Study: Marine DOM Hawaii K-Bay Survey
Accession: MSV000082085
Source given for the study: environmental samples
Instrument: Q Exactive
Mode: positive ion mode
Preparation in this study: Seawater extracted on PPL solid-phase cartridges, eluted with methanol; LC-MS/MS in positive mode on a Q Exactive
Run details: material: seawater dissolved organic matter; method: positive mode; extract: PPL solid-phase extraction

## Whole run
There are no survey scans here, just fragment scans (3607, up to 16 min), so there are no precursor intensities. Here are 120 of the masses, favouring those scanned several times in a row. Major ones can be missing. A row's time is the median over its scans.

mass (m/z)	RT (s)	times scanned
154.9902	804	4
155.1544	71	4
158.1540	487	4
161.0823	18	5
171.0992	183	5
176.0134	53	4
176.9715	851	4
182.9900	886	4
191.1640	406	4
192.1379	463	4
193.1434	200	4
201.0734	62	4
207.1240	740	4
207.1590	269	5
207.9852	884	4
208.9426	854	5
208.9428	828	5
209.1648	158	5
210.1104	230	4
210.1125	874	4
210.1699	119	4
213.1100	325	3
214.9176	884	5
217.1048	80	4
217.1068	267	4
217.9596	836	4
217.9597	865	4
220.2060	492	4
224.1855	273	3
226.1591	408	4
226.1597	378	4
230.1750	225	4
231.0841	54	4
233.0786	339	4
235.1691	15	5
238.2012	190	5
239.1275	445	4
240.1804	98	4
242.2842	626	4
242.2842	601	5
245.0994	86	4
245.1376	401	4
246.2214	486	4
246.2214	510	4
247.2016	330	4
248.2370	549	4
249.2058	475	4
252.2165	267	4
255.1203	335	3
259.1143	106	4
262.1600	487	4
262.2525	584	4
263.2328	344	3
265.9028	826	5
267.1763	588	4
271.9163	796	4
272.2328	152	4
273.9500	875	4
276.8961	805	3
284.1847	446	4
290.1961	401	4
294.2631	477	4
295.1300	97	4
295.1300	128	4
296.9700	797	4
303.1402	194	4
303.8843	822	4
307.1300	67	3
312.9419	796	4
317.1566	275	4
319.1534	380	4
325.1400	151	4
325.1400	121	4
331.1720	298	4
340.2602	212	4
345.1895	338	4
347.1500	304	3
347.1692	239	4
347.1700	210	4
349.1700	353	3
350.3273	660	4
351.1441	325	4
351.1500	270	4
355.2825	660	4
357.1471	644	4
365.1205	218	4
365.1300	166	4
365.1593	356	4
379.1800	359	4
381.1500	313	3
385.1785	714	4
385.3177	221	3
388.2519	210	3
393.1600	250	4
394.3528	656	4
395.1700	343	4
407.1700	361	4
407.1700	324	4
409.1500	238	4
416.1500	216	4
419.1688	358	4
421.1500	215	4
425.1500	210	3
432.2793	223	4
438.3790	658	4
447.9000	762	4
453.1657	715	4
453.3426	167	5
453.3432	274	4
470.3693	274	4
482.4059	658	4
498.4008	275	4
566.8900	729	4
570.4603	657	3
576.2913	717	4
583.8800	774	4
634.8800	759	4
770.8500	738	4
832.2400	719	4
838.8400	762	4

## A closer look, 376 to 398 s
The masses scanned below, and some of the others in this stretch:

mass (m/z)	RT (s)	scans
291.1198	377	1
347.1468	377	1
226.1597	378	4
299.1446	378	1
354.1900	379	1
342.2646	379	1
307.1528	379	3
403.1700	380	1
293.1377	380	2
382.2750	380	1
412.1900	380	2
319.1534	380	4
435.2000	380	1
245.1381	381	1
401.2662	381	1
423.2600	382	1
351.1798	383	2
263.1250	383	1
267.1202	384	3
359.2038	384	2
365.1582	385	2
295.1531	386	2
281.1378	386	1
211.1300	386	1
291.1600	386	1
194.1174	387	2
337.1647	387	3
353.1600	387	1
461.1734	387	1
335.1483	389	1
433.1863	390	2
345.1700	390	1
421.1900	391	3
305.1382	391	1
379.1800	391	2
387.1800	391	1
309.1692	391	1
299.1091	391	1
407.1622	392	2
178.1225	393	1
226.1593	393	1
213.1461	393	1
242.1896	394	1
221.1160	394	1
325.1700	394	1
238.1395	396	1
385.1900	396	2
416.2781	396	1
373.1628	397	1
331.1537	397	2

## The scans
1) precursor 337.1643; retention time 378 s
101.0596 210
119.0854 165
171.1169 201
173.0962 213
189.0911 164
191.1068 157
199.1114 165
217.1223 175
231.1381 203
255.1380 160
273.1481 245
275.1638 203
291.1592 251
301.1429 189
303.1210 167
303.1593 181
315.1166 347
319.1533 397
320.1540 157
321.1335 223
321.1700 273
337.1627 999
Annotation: Ion C18H25O6+, likely [M+H]+ of C18H24O6; structure open.
Chance of each structure for C18H24O6 [M+H]+: 4% Dihydrotetrodecamycin, CC1OC(=O)C2=C1OC1C(O)C3(O)CCCCC3C(C)(C2=O)C1C; 3% CC(O)C1OC(=O)CC2C3(C)CCCC4(C)C(=O)OC(C43)C3OC132 (in silico); 3% CCCC1C2=C(CCC3=C(CC1CC)C(=O)OC3O)C(O)OC2=O; 90% something else
Annotated peaks: 337.1627 precursor; 321.1335 C17H21O6+ loss of CH4; 319.1533 C18H23O5+ loss of H2O; 303.1210 C17H19O5+; 301.1429 C18H21O4+ loss of 2 H2O; 291.1592 C17H23O4+ loss of CH2O2; 275.1638 C17H23O3+ loss of CH2O3; 273.1481 C17H21O3+ loss of CH2O2 + H2O; 255.1380 C17H19O2+; 231.1381 C15H19O2+; 217.1223 C14H17O2+; 199.1114 C14H15O+; 191.1068 C12H15O2+; 189.0911 C12H13O2+; 173.0962 C12H13O+; 171.1169 C13H15+; 119.0854 C9H11+; 101.0596 C5H9O2+

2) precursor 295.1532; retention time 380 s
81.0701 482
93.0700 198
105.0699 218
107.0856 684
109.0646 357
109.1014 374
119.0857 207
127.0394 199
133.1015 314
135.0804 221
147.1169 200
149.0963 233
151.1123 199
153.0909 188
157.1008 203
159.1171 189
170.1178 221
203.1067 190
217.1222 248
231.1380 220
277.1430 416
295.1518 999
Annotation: Ion C16H23O5+, likely [M+H]+ of C16H22O5; structure open.
Chance of each structure for C16H22O5 [M+H]+: 15% CC1=C(C=O)OC2OC3(C)CCC4C(C)CCC1C24OO3; 85% something else
Annotated peaks: 295.1518 precursor; 277.1430 C16H21O4+ loss of H2O; 231.1380 C15H19O2+ loss of CH2O2 + H2O; 217.1222 C14H17O2+ loss of C2H6O3; 203.1067 C13H15O2+ loss of C3H8O3; 159.1171 C12H15+; 157.1008 C12H13+; 153.0909 C9H13O2+; 151.1123 C10H15O+; 149.0963 C10H13O+; 147.1169 C11H15+; 135.0804 C9H11O+; 133.1015 C10H13+; 127.0394 C6H7O3+; 119.0857 C9H11+; 109.1014 C8H13+; 109.0646 C7H9O+; 107.0856 C8H11+; 105.0699 C8H9+; 93.0700 C7H9+; 81.0701 C6H9+

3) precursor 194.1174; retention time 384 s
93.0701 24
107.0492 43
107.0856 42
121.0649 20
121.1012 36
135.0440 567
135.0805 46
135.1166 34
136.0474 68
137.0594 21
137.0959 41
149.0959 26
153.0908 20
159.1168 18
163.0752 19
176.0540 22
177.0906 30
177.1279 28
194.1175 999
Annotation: Ion formula C11H16NO2+; adduct and structure open.
Annotated peaks: 194.1175 precursor; 177.0906 C11H13O2+ loss of NH3; 149.0959 C10H13O+ loss of CH3NO; 137.0959 C9H13O+ loss of C2H3NO; 135.1166 C10H15+ loss of CHNO2; 135.0805 C9H11O+ loss of C2H5NO; 135.0440 C8H7O2+ loss of C3H9N; 121.1012 C9H13+ loss of C2H3NO2; 107.0856 C8H11+ loss of C3H5NO2; 107.0492 C7H7O+ loss of C4H9NO; 93.0701 C7H9+

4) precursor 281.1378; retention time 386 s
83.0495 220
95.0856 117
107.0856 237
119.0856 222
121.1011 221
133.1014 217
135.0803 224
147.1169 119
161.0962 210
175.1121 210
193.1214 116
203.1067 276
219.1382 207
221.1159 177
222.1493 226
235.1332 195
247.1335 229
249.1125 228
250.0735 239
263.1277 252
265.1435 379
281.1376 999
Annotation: Ion formula C15H21O5+; adduct and structure open.
Annotated peaks: 281.1376 precursor; 263.1277 C15H19O4+ loss of H2O; 249.1125 C14H17O4+ loss of CH4O; 235.1332 C14H19O3+ loss of CH2O2; 221.1159 C13H17O3+ loss of C2H4O2; 219.1382 C14H19O2+ loss of CH2O3; 203.1067 C13H15O2+ loss of C2H6O3; 193.1214 C12H17O2+ loss of C3H4O3; 175.1121 C12H15O+; 161.0962 C11H13O+; 147.1169 C11H15+; 135.0803 C9H11O+; 133.1014 C10H13+; 121.1011 C9H13+; 119.0856 C9H11+; 107.0856 C8H11+; 95.0856 C7H11+; 83.0495 C5H7O+

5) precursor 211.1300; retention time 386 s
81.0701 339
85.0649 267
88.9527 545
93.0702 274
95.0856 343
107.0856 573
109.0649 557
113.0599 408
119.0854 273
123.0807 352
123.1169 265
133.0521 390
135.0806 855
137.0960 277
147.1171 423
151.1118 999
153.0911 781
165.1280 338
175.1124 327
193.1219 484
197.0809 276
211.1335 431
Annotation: Ion formula C12H19O3+; adduct and structure open.
Annotated peaks: 211.1335 precursor; 193.1219 C12H17O2+ loss of H2O; 175.1124 C12H15O+ loss of 2 H2O; 165.1280 C11H17O+ loss of CH2O2; 153.0911 C9H13O2+ loss of C3H6O; 151.1118 C10H15O+ loss of C2H4O2; 147.1171 C11H15+ loss of CH2O2 + H2O; 137.0960 C9H13O+ loss of C3H6O2; 135.0806 C9H11O+ loss of C3H8O2; 123.1169 C9H15+ loss of C3H4O3; 123.0807 C8H11O+ loss of C4H8O2; 119.0854 C9H11+ loss of C3H8O3; 113.0599 C6H9O2+ loss of C6H10O; 109.0649 C7H9O+; 107.0856 C8H11+; 95.0856 C7H11+; 93.0702 C7H9+; 85.0649 C5H9O+; 81.0701 C6H9+

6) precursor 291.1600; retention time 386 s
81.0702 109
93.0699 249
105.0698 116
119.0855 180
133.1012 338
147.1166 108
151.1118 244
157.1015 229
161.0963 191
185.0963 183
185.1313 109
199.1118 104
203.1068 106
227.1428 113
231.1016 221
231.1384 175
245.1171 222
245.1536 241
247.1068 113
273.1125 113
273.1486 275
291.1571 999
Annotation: Ion formula C17H23O4+; adduct and structure open.
Annotated peaks: 291.1571 precursor; 273.1486 C17H21O3+ loss of H2O; 245.1536 C16H21O2+ loss of CH2O2; 245.1171 C15H17O3+ loss of C2H6O; 231.1384 C15H19O2+ loss of C2H4O2; 231.1016 C14H15O3+ loss of C3H8O; 227.1428 C16H19O+ loss of CH2O2 + H2O; 203.1068 C13H15O2+ loss of C4H8O2; 199.1118 C14H15O+ loss of C3H8O3; 185.1313 C14H17+; 185.0963 C13H13O+; 161.0963 C11H13O+; 157.1015 C12H13+; 151.1118 C10H15O+; 147.1166 C11H15+; 133.1012 C10H13+; 119.0855 C9H11+; 105.0698 C8H9+; 93.0699 C7H9+; 81.0702 C6H9+

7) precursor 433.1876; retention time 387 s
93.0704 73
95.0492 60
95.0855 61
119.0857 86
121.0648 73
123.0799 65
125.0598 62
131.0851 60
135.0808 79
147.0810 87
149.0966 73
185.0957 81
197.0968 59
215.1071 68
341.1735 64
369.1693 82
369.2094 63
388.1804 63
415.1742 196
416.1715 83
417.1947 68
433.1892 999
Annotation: Ion formula probably C23H29O8+. This scan alone may not settle the call.
Annotated peaks: 433.1892 precursor; 415.1742 C23H27O7+ loss of H2O; 369.1693 C22H25O5+ loss of CH2O2 + H2O; 341.1735 C21H25O4+ loss of C2H4O4; 215.1071 C14H15O2+; 197.0968 C14H13O+; 185.0957 C13H13O+; 149.0966 C10H13O+; 147.0810 C10H11O+; 135.0808 C9H11O+; 131.0851 C10H11+; 125.0598 C7H9O2+; 123.0799 C8H11O+; 121.0648 C8H9O+; 119.0857 C9H11+; 95.0855 C7H11+; 95.0492 C6H7O+; 93.0704 C7H9+

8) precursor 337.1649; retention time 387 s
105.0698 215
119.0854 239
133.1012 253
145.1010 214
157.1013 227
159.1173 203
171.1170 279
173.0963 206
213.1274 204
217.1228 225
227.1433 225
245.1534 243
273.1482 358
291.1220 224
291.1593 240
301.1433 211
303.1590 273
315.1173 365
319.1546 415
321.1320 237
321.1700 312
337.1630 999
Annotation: Ion formula C18H25O6+; adduct and structure open.
Annotated peaks: 337.1630 precursor; 321.1320 C17H21O6+ loss of CH4; 319.1546 C18H23O5+ loss of H2O; 301.1433 C18H21O4+ loss of 2 H2O; 291.1593 C17H23O4+ loss of CH2O2; 291.1220 C16H19O5+ loss of C2H6O; 273.1482 C17H21O3+ loss of CH2O2 + H2O; 245.1534 C16H21O2+ loss of C2H4O4; 227.1433 C16H19O+; 217.1228 C14H17O2+; 213.1274 C15H17O+; 173.0963 C12H13O+; 171.1170 C13H15+; 159.1173 C12H15+; 157.1013 C12H13+; 145.1010 C11H13+; 133.1012 C10H13+; 119.0854 C9H11+; 105.0698 C8H9+

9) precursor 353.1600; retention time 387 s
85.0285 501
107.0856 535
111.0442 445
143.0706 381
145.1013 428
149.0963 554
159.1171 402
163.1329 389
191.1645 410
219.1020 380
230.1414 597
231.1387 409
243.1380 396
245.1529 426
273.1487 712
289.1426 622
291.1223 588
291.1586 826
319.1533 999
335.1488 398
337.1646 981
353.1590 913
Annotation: Ion formula probably C18H25O7+.
Annotated peaks: 353.1590 precursor; 335.1488 C18H23O6+ loss of H2O; 291.1586 C17H23O4+ loss of CH2O3; 291.1223 C16H19O5+ loss of C2H6O2; 289.1426 C17H21O4+ loss of CH2O2 + H2O; 273.1487 C17H21O3+ loss of CH4O4; 245.1529 C16H21O2+; 243.1380 C16H19O2+; 231.1387 C15H19O2+; 219.1020 C13H15O3+; 163.1329 C8H19O3+; 159.1171 C12H15+; 149.0963 C10H13O+; 145.1013 C11H13+; 143.0706 C7H11O3+; 111.0442 C6H7O2+; 107.0856 C8H11+; 85.0285 C4H5O2+

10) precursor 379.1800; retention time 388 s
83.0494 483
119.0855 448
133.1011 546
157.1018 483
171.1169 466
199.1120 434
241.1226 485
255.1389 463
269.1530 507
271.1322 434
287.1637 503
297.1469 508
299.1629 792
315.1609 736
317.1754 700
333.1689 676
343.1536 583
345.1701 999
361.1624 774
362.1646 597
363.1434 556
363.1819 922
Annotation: Small ions: 171.1169 C13H15+, 157.1018 C12H13+, 133.1011 C10H13+, 119.0855 C9H11+. No formula scored well. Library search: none.

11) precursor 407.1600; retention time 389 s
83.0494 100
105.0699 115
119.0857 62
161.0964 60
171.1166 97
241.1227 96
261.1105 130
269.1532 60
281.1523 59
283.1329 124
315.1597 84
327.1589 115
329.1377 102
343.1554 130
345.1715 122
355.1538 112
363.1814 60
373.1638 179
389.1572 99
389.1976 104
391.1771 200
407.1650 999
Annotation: Small ions: 171.1166 C13H15+, 119.0857 C9H11+, 105.0699 C8H9+. No formula scored well. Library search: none.

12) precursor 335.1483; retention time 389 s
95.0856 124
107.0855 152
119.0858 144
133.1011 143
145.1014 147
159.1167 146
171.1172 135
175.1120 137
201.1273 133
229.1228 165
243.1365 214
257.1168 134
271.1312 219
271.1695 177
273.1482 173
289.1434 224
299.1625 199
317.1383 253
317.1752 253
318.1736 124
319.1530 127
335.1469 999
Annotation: Ion formula C18H23O6+; adduct and structure open.
Annotated peaks: 335.1469 precursor; 317.1383 C18H21O5+ loss of H2O; 289.1434 C17H21O4+ loss of CH2O2; 273.1482 C17H21O3+ loss of CH2O3; 271.1312 C17H19O3+ loss of CH2O2 + H2O; 257.1168 C16H17O3+ loss of C2H6O3; 243.1365 C16H19O2+ loss of C2H4O4; 229.1228 C15H17O2+; 201.1273 C14H17O+; 175.1120 C12H15O+; 171.1172 C13H15+; 159.1167 C12H15+; 145.1014 C11H13+; 133.1011 C10H13+; 119.0858 C9H11+; 107.0855 C8H11+; 95.0856 C7H11+

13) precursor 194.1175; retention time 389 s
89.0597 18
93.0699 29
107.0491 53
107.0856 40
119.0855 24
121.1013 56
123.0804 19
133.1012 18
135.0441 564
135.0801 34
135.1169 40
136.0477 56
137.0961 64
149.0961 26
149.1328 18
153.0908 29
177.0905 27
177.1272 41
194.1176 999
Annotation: Ion formula C11H16NO2+; adduct and structure open.
Chance of each structure for C11H16NO2 [M]+: 9% (4-carboxyphenyl)methyl-trimethylazanium, C[N+](C)(C)Cc1ccc(C(=O)O)cc1; 5% C[N+](C)(C)CC(=O)c1ccc(O)cc1 (in silico); 86% something else
Annotated peaks: 194.1176 precursor; 177.0905 C11H13O2+ loss of NH3; 153.0908 C9H13O2+ loss of C2H3N; 149.0961 C10H13O+ loss of CH3NO; 137.0961 C9H13O+ loss of C2H3NO; 135.1169 C10H15+ loss of CHNO2; 135.0801 C9H11O+ loss of C2H5NO; 135.0441 C8H7O2+ loss of C3H9N; 121.1013 C9H13+ loss of C2H3NO2; 119.0855 C9H11+ loss of C2H5NO2; 107.0856 C8H11+ loss of C3H5NO2; 107.0491 C7H7O+ loss of C4H9NO; 93.0699 C7H9+

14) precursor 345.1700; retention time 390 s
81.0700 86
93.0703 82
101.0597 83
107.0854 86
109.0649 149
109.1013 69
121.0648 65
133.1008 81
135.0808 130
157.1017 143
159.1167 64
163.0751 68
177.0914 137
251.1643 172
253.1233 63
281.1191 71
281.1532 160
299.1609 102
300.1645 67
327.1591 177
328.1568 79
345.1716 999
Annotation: Ion formula C20H25O5+; adduct and structure open.
Annotated peaks: 345.1716 precursor; 327.1591 C20H23O4+ loss of H2O; 281.1532 C19H21O2+ loss of CH2O2 + H2O; 281.1191 C18H17O3+; 253.1233 C17H17O2+ loss of C3H8O3; 177.0914 C11H13O2+; 163.0751 C10H11O2+; 159.1167 C12H15+; 157.1017 C12H13+; 135.0808 C9H11O+; 133.1008 C10H13+; 121.0648 C8H9O+; 109.1013 C8H13+; 109.0649 C7H9O+; 107.0854 C8H11+; 101.0597 C5H9O2+; 93.0703 C7H9+; 81.0700 C6H9+

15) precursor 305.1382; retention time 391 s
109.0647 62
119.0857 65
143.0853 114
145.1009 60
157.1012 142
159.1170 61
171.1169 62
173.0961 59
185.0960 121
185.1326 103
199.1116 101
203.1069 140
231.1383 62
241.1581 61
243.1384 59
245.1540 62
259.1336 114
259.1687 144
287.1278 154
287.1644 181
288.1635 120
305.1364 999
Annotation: Ion formula C17H21O5+; adduct and structure open.
Annotated peaks: 305.1364 precursor; 287.1278 C17H19O4+ loss of H2O; 259.1336 C16H19O3+ loss of CH2O2; 243.1384 C16H19O2+ loss of CH2O3; 231.1383 C15H19O2+ loss of C2H2O3; 203.1069 C13H15O2+; 199.1116 C14H15O+; 185.1326 C14H17+; 185.0960 C13H13O+; 173.0961 C12H13O+; 171.1169 C13H15+; 159.1170 C12H15+; 157.1012 C12H13+; 145.1009 C11H13+; 143.0853 C11H11+; 119.0857 C9H11+; 109.0647 C7H9O+

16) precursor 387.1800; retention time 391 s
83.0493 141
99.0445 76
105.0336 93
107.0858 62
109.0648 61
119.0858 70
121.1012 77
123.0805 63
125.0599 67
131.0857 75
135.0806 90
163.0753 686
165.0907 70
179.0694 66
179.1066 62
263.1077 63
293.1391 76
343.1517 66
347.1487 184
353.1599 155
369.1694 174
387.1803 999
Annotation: Ion formula C22H27O6+; adduct and structure open.
Annotated peaks: 387.1803 precursor; 369.1694 C22H25O5+ loss of H2O; 347.1487 C19H23O6+ loss of C3H4; 293.1391 C16H21O5+ loss of C6H6O; 179.1066 C11H15O2+; 179.0694 C10H11O3+; 165.0907 C10H13O2+; 163.0753 C10H11O2+; 135.0806 C9H11O+; 131.0857 C10H11+; 125.0599 C7H9O2+; 123.0805 C8H11O+; 121.1012 C9H13+; 119.0858 C9H11+; 109.0648 C7H9O+; 107.0858 C8H11+; 105.0336 C7H5O+; 99.0445 C5H7O2+; 83.0493 C5H7O+

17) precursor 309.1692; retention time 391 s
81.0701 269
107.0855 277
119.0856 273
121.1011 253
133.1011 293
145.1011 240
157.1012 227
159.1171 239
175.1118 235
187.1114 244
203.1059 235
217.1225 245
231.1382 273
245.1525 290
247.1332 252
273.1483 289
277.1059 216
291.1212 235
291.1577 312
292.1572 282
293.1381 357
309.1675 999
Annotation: Ion formula C17H25O5+; adduct and structure open.
Annotated peaks: 309.1675 precursor; 293.1381 C16H21O5+ loss of CH4; 291.1577 C17H23O4+ loss of H2O; 273.1483 C17H21O3+ loss of 2 H2O; 247.1332 C15H19O3+ loss of C2H6O2; 245.1525 C16H21O2+ loss of CH2O2 + H2O; 231.1382 C15H19O2+ loss of C2H6O3; 217.1225 C14H17O2+ loss of C3H8O3; 203.1059 C13H15O2+; 187.1114 C13H15O+; 175.1118 C12H15O+; 159.1171 C12H15+; 157.1012 C12H13+; 145.1011 C11H13+; 133.1011 C10H13+; 121.1011 C9H13+; 119.0856 C9H11+; 107.0855 C8H11+; 81.0701 C6H9+

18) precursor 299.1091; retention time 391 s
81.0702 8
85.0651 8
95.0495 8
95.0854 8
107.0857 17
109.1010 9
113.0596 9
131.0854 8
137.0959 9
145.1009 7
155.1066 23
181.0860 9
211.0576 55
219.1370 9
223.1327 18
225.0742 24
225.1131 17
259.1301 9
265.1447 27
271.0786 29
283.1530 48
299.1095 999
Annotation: Likely Triethyl citrate, CCOC(=O)CC(O)(CC(=O)OCC)C(=O)OCC (C12H20O7, [M+Na]+). Likely class: Carboxylic acids and derivatives. This ion alone may not settle the call.
Annotated peaks: 299.1095 precursor; 271.0786 C10H16NaO7+ loss of C2H4; 225.1131 C12H17O4+; 225.0742 C9H14NaO5+ loss of C3H6O2; 211.0576 C8H12NaO5+ loss of C4H8O2; 181.0860 C10H13O3+; 155.1066 C9H15O2+; 145.1009 C11H13+; 137.0959 C9H13O+; 131.0854 C10H11+; 113.0596 C6H9O2+; 109.1010 C8H13+; 107.0857 C8H11+; 95.0854 C7H11+; 95.0495 C6H7O+; 85.0651 C5H9O+; 81.0702 C6H9+

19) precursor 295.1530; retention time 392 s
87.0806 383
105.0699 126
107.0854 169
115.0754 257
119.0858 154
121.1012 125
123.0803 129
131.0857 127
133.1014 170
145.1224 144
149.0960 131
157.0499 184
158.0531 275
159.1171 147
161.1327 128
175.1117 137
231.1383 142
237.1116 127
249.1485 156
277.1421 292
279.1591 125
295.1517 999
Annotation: Precursor loses H2O to 277.1421, CH2O2 to 249.1485, CH2O2 + H2O to 231.1383, C6H10O5 to 133.1014. Small ions: 161.1327 C12H17+, 159.1171 C12H15+, 133.1014 C10H13+, 131.0857 C10H11+, 121.1012 C9H13+, 119.0858 C9H11+, 107.0854 C8H11+, 105.0699 C8H9+. No formula scored well. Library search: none.

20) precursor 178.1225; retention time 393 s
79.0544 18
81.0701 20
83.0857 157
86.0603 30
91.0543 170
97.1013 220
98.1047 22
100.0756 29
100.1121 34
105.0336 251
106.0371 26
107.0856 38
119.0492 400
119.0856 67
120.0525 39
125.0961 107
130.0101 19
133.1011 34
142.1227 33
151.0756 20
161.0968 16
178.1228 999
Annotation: Ion formula C11H16NO+; adduct and structure open.
Annotated peaks: 178.1228 precursor; 133.1011 C10H13+ loss of CH3NO; 125.0961 C8H13O+ loss of C3H3N; 119.0856 C9H11+ loss of C2H5NO; 119.0492 C8H7O+ loss of C3H9N; 107.0856 C8H11+ loss of C3H5NO; 105.0336 C7H5O+ loss of C4H11N; 100.0756 C5H10NO+ loss of C6H6; 97.1013 C7H13+ loss of C4H3NO; 91.0543 C7H7+ loss of C4H9NO; 86.0603 C4H8NO+ loss of C7H8; 83.0857 C6H11+ loss of C5H5NO; 81.0701 C6H9+ loss of C5H7NO; 79.0544 C6H7+ loss of C5H9NO

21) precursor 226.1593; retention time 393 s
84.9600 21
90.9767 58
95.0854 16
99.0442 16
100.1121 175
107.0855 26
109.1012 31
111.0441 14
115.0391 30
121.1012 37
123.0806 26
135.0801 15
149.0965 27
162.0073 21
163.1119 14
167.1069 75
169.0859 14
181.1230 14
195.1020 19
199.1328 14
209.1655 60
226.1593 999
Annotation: Small ions: 121.1012 C9H13+, 107.0855 C8H11+, 95.0854 C7H11+. No formula scored well. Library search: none.

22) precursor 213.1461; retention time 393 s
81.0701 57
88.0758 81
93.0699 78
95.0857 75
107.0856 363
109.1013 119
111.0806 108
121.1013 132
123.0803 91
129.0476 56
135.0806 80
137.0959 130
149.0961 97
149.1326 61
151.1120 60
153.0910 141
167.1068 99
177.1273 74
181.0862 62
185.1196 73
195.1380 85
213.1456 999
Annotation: No formula scored well. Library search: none.

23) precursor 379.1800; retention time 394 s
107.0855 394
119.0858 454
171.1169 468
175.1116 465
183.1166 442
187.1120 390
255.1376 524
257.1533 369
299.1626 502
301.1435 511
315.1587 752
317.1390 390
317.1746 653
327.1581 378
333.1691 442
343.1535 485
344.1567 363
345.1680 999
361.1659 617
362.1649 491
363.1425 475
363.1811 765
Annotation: Small ions: 171.1169 C13H15+, 119.0858 C9H11+, 107.0855 C8H11+. No formula scored well. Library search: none.

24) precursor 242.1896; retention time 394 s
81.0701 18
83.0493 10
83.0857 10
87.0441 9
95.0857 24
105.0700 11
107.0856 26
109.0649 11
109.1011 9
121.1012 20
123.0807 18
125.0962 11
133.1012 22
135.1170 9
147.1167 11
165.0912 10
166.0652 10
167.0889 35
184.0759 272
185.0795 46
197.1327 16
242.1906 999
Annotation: Small ions: 133.1012 C10H13+, 121.1012 C9H13+, 107.0856 C8H11+, 95.0857 C7H11+, 81.0701 C6H9+. No formula scored well. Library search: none.

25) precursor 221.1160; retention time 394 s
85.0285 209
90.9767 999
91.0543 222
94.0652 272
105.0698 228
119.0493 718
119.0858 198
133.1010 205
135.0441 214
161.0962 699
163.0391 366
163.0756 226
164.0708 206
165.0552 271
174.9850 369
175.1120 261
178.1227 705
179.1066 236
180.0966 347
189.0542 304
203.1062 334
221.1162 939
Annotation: Ion formula C13H17O3+; adduct and structure open. This scan alone may not settle the call.
Annotated peaks: 221.1162 precursor; 203.1062 C13H15O2+ loss of H2O; 179.1066 C11H15O2+ loss of C2H2O; 175.1120 C12H15O+ loss of CH2O2; 165.0552 C9H9O3+ loss of C4H8; 163.0756 C10H11O2+ loss of C3H6O; 163.0391 C9H7O3+ loss of C4H10; 161.0962 C11H13O+ loss of C2H4O2; 135.0441 C8H7O2+ loss of C5H10O; 133.1010 C10H13+ loss of C3H4O3; 119.0858 C9H11+; 119.0493 C8H7O+; 105.0698 C8H9+; 91.0543 C7H7+; 85.0285 C4H5O2+

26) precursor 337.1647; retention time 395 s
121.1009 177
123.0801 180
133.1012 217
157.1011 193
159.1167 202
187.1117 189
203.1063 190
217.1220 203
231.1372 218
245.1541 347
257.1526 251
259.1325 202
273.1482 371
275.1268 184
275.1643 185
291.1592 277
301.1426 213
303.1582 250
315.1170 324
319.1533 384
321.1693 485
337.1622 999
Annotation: Ion C18H25O6+, likely [M+H]+ of C18H24O6; structure open.
Annotated peaks: 337.1622 precursor; 319.1533 C18H23O5+ loss of H2O; 301.1426 C18H21O4+ loss of 2 H2O; 291.1592 C17H23O4+ loss of CH2O2; 275.1643 C17H23O3+ loss of CH2O3; 275.1268 C16H19O4+ loss of C2H6O2; 273.1482 C17H21O3+ loss of CH2O2 + H2O; 259.1325 C16H19O3+ loss of C2H6O3; 257.1526 C17H21O2+ loss of CH4O4; 245.1541 C16H21O2+ loss of C2H4O4; 231.1372 C15H19O2+; 217.1220 C14H17O2+; 203.1063 C13H15O2+; 187.1117 C13H15O+; 159.1167 C12H15+; 157.1011 C12H13+; 133.1012 C10H13+; 123.0801 C8H11O+; 121.1009 C9H13+

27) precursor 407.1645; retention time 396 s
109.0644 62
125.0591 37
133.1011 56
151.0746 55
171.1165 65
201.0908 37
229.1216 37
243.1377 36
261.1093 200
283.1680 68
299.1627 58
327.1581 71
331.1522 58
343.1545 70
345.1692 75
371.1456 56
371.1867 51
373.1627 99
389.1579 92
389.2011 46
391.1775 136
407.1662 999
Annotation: Precursor loses HCl to 371.1867, 2 H2O to 371.1456. Small ions: 171.1165 C13H15+, 133.1011 C10H13+. No formula scored well. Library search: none.

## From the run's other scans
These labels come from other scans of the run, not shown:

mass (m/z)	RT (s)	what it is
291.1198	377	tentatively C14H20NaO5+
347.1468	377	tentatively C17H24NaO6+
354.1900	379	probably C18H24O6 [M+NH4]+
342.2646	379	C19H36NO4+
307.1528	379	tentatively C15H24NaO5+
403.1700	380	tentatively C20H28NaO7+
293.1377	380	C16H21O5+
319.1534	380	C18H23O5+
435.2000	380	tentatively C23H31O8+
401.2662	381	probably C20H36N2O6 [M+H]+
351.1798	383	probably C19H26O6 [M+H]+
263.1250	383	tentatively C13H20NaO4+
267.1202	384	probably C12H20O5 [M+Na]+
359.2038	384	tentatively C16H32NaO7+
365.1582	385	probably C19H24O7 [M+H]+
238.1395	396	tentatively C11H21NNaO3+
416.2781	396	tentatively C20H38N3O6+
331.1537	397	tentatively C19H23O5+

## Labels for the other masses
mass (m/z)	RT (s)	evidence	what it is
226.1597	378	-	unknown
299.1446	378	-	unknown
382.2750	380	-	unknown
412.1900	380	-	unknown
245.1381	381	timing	probably [M+H]+ of the molecule that gives 267.1202 (C12H20O5)
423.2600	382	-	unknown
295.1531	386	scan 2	probably C16H22O5 [M+H]+
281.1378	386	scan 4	C15H21O5+
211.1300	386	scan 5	C12H19O3+
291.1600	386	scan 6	C17H23O4+
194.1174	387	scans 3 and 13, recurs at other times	C11H16NO2+ (perhaps background, or a peak's tail)
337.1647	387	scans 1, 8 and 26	probably C18H24O6 [M+H]+
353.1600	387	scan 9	tentatively C18H25O7+
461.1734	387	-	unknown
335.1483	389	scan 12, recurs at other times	C18H23O6+ (perhaps background, or a peak's tail)
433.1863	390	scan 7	tentatively C23H29O8+
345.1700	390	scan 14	C20H25O5+
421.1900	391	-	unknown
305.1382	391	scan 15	C17H21O5+
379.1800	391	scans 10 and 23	unknown
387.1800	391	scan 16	C22H27O6+
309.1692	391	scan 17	C17H25O5+
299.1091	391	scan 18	likely Triethyl citrate, C12H20O7 [M+Na]+, usually a lab contaminant
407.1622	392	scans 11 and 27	unknown
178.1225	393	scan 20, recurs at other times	C11H16NO+ (perhaps background, or a peak's tail)
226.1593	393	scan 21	unknown
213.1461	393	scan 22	unknown
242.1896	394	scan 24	unknown
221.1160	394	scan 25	probably C13H17O3+
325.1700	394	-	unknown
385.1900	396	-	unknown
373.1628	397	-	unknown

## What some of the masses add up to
- At 384 s, 2 masses probably come from one molecule, C12H20O5: 267.1202 [M+Na]+ and 245.1381 [M+H]+.